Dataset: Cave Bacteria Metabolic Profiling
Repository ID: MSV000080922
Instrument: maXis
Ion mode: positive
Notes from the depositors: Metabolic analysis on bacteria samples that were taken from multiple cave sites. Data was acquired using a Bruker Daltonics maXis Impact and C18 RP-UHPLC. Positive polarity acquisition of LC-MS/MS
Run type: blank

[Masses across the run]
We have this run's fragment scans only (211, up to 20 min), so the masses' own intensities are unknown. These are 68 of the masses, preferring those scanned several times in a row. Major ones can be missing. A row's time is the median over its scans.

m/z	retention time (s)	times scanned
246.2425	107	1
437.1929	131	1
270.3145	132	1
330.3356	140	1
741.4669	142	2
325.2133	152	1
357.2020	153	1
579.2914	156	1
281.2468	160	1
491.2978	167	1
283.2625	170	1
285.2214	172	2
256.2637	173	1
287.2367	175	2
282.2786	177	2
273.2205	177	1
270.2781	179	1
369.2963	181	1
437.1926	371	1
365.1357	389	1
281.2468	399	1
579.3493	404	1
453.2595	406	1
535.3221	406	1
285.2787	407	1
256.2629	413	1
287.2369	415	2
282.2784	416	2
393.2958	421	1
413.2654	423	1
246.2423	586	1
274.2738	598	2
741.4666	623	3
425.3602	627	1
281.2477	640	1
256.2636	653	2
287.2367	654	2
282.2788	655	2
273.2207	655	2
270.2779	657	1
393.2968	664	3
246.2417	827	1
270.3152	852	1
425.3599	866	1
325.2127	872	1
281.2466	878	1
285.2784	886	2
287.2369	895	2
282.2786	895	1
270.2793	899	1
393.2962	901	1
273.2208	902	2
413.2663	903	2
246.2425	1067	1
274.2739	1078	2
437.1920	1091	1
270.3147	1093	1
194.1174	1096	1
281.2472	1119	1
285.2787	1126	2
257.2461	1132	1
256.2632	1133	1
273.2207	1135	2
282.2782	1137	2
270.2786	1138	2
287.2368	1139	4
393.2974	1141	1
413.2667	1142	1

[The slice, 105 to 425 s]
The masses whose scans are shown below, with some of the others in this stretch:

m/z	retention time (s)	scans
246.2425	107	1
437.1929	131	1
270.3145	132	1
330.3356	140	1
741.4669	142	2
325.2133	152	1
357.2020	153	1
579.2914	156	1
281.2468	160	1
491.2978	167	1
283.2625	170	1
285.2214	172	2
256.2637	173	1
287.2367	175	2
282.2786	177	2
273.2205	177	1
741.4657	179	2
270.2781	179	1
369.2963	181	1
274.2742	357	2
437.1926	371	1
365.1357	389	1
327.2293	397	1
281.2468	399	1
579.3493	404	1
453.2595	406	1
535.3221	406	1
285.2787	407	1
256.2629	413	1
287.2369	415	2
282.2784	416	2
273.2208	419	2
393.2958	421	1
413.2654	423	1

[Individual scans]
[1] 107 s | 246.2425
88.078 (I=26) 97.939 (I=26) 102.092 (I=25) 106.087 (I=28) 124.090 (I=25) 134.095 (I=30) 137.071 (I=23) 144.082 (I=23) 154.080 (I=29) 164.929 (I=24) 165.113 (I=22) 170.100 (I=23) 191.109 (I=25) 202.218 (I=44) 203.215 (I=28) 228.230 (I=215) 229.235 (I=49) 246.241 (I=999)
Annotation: Assigned ions: 228.230 C14H30NO+, 202.218 C12H28NO+. Best ion formula, uncertain: C14H32NO2+.

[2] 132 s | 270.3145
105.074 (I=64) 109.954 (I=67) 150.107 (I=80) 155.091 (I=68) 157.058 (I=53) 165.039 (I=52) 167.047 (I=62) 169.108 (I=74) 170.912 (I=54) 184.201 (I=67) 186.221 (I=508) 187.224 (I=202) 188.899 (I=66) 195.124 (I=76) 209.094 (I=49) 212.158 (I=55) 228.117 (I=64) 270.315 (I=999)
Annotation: Best ion formula, uncertain: C18H40N+.

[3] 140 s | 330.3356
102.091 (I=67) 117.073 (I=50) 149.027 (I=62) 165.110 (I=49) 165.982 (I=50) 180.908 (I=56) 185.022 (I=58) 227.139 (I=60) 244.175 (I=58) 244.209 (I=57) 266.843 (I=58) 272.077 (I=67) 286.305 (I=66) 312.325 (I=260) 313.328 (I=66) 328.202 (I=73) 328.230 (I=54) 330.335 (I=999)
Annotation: Best ion formula, uncertain: C20H44NO2+.

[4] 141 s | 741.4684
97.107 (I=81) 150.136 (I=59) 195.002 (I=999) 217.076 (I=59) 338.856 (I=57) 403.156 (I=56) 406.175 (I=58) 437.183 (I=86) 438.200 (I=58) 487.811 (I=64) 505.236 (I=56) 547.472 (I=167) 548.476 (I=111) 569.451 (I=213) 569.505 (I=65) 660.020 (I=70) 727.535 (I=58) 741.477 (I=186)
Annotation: Best ion formula, uncertain: C38H71NaO10P+.

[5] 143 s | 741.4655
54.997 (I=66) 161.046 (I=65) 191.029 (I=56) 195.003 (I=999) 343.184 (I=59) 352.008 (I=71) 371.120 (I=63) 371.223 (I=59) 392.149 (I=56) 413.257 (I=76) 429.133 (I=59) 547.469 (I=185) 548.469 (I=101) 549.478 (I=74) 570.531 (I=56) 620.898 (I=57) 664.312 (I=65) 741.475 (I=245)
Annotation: Best ion formula, uncertain: C38H71NaO10P+.

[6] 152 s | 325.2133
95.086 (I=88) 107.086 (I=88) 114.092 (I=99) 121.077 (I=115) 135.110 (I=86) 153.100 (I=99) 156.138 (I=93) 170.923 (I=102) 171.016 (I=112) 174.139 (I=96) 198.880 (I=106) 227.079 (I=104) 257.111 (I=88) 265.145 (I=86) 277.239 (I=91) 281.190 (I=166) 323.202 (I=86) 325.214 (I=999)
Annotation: Ion formula C20H30NaO2+; adduct and structure open. Another ion of the same compound would help confirm this.

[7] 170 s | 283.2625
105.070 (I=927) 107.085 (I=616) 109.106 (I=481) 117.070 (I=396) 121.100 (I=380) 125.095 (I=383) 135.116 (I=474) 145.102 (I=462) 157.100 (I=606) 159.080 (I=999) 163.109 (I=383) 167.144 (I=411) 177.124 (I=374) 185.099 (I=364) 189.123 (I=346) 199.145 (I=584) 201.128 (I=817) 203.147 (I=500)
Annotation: Assigned product ions: 107.085 C8H11+, 105.070 C8H9+. Best ion formula, uncertain: C18H35O2+. Much of the strong signal is not assigned to this ion.

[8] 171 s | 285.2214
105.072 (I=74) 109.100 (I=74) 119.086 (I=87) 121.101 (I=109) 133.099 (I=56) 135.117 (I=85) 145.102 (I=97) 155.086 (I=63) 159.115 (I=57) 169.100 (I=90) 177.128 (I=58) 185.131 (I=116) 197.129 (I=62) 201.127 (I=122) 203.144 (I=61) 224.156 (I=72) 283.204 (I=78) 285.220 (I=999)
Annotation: Best ion formula, uncertain: C20H29O+.

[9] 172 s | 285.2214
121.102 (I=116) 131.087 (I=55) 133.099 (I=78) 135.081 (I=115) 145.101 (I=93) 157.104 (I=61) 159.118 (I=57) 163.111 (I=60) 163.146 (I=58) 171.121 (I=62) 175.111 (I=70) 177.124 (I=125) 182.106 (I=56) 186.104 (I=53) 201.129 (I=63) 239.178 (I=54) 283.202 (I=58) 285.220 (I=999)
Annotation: Best ion formula, uncertain: C20H29O+.

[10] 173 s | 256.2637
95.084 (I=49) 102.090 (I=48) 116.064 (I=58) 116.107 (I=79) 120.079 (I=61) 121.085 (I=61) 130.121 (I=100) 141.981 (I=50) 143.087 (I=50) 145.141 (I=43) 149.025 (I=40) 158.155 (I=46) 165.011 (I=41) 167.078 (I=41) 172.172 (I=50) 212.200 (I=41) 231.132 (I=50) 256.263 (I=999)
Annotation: Assigned ions: 212.200 C13H26NO+, 158.155 C9H20NO+, 130.121 C7H16NO+, 116.107 C6H14NO+, 102.090 C5H12NO+, 95.084 C7H11+. Best ion formula, uncertain: C16H34NO+.

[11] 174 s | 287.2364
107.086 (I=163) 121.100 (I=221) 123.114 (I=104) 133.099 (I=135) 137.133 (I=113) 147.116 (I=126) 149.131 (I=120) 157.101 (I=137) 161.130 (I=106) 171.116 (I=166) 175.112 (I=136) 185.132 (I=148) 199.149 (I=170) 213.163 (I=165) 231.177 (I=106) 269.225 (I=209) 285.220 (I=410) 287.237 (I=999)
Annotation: Fragments: 269.225 C20H29+, 121.100 C9H13+. Ion formula C20H31O+; adduct and structure open.

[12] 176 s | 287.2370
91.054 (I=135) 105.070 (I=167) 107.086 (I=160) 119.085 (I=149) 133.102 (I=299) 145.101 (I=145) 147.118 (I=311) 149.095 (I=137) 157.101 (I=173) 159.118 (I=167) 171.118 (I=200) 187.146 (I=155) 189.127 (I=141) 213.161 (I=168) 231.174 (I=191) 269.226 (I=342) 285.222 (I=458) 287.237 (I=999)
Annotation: Fragment formulas: 269.226 C20H29+, 147.118 C11H15+. Ion formula C20H31O+; adduct and structure open.

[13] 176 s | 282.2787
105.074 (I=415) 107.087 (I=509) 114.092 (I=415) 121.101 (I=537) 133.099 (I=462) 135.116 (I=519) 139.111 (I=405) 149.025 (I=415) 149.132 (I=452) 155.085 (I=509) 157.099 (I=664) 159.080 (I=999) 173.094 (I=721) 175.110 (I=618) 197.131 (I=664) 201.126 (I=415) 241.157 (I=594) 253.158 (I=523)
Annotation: Best ion formula, uncertain: C18H36NO+. A better scan would help confirm this. Much of the strong signal is not assigned to this ion.

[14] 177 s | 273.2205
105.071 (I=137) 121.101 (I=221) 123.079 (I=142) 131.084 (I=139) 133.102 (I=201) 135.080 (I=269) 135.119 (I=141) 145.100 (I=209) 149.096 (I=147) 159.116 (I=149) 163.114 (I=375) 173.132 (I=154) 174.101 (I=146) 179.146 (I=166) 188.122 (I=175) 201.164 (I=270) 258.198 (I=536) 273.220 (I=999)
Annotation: Assigned ions: 201.164 C15H21+, 163.114 C11H15O+, 135.080 C9H11O+. Ion C19H29O+, likely [M+H]+ of C19H28O; structure open.

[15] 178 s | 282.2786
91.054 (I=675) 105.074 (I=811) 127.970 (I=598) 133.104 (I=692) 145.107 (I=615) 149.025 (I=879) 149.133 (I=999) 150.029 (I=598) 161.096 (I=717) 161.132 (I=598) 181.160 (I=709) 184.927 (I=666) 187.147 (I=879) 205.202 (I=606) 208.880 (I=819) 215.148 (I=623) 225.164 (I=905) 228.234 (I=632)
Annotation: Best ion formula, uncertain: C18H36NO+. Much of the strong signal is not assigned to this ion.

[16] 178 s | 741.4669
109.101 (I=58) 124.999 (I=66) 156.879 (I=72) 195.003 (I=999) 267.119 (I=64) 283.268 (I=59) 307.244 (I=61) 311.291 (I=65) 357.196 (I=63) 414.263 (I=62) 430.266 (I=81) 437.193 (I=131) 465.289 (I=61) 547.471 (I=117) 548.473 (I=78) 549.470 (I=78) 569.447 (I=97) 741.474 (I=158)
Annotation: Best ion formula, uncertain: C38H71NaO10P+.

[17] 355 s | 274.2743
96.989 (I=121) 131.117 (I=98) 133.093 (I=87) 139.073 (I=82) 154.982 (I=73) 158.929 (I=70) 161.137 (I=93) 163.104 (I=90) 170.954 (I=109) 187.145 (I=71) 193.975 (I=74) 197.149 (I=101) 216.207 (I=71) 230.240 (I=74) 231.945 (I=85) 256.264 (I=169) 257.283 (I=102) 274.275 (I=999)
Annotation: Best ion formula, uncertain: C16H36NO2+.

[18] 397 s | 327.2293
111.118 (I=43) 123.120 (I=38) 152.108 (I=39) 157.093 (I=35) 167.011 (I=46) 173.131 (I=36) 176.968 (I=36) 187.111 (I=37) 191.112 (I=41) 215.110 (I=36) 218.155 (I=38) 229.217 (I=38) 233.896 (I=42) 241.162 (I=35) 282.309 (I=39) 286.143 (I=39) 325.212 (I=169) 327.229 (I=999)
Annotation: Best ion formula, uncertain: C20H32NaO2+. Another ion of the same compound would help confirm this.

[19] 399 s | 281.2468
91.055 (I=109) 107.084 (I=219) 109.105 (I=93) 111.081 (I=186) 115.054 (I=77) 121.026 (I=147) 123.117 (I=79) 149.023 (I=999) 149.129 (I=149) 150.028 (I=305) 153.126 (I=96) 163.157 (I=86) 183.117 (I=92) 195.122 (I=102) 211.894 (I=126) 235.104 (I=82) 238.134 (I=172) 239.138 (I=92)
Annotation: Best ion formula, uncertain: C18H33O2+. Much of the strong signal is not assigned to this ion.

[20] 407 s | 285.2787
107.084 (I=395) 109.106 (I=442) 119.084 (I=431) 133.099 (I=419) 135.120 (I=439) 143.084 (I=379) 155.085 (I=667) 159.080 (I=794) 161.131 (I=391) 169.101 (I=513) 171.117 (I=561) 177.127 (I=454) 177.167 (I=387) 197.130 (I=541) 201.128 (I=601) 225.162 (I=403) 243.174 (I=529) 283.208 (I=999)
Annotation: Best ion formula, uncertain: C18H37O2+. A better scan would help confirm this. Much of the strong signal is not assigned to this ion.

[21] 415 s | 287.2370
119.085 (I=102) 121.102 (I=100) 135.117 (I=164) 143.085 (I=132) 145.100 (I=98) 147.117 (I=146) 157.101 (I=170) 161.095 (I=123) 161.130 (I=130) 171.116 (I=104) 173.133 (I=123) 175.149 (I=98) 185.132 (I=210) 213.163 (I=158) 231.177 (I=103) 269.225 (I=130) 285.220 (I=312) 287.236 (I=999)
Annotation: Fragment formulas: 185.132 C14H17+, 157.101 C12H13+. Ion formula C20H31O+; adduct and structure open.

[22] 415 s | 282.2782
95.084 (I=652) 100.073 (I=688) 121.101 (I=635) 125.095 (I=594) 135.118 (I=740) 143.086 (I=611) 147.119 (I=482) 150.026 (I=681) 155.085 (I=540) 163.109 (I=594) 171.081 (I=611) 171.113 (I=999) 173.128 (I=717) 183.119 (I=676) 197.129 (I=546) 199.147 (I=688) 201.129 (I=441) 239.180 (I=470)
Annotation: Best ion formula, uncertain: C18H36NO+. A better scan would help confirm this. Much of the strong signal is not assigned to this ion.

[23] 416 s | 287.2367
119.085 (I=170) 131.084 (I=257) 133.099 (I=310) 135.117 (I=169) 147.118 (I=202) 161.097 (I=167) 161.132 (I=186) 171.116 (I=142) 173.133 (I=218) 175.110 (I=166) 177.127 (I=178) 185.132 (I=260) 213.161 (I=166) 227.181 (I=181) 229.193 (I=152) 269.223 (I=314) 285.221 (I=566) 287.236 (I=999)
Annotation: Fragments: 185.132 C14H17+, 133.099 C10H13+. Ion formula C20H31O+; adduct and structure open.

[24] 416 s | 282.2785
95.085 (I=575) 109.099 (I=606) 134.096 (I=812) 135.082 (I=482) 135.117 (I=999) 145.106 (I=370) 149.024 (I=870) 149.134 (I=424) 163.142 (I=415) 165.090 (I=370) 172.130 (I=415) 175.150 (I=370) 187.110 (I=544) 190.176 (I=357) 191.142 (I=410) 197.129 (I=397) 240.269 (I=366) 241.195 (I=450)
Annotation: Best ion formula, uncertain: C18H36NO+. Much of the strong signal is not assigned to this ion.

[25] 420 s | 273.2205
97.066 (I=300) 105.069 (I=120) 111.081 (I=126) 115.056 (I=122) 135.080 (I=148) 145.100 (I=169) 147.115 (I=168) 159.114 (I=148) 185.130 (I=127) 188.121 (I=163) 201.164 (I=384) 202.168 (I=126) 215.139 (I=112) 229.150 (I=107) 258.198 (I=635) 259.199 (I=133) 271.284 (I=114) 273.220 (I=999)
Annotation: Best ion formula, uncertain: C19H29O+.

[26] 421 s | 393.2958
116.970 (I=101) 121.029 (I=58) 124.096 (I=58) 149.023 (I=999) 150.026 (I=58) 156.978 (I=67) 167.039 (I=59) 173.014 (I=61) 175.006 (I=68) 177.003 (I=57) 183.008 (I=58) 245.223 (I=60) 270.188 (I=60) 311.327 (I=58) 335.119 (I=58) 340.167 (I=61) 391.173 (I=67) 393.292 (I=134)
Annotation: Best ion formula, uncertain: C22H42NaO4+. A better scan would help confirm this.

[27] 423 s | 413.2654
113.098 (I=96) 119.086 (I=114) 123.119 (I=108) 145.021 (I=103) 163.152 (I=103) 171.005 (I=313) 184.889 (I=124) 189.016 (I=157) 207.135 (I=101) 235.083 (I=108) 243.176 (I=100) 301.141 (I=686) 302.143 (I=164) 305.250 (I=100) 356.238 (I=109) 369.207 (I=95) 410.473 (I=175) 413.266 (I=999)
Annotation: Assigned ions: 301.141 C16H22NaO4+, 207.135 C11H20NaO2+, 189.016 C8H6NaO4+, 119.086 C9H11+. Ion formula C24H38NaO4+; adduct and structure open.

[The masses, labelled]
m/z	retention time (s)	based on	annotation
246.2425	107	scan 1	tentatively C14H32NO2+
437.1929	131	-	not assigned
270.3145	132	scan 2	tentatively C18H40N+
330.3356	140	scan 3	tentatively C20H44NO2+
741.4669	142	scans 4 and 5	tentatively C38H71NaO10P+
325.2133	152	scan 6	probably C20H30NaO2+
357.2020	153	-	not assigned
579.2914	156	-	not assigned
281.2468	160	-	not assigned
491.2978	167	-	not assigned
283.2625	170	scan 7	tentatively C18H35O2+ (the spectrum may be mixed)
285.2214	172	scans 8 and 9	tentatively C20H29O+
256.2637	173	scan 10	tentatively C16H34NO+
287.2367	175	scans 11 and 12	C20H31O+
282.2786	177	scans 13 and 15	tentatively C18H36NO+ (the spectrum may be mixed)
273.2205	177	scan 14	probably C19H28O [M+H]+
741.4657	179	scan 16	tentatively C38H71NaO10P+
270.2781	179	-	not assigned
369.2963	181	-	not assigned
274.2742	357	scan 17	tentatively C16H36NO2+
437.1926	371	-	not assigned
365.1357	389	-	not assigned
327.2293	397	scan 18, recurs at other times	tentatively C20H32NaO2+ (perhaps background, or a peak's tail)
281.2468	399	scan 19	tentatively C18H33O2+ (the spectrum may be mixed)
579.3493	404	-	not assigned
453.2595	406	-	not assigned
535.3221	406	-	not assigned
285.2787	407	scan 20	tentatively C18H37O2+ (the spectrum may be mixed)
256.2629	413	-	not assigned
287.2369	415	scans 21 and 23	C20H31O+
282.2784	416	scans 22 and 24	tentatively C18H36NO+ (the spectrum may be mixed)
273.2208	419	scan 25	tentatively C19H29O+
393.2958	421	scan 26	tentatively C22H42NaO4+
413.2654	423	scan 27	probably C24H38NaO4+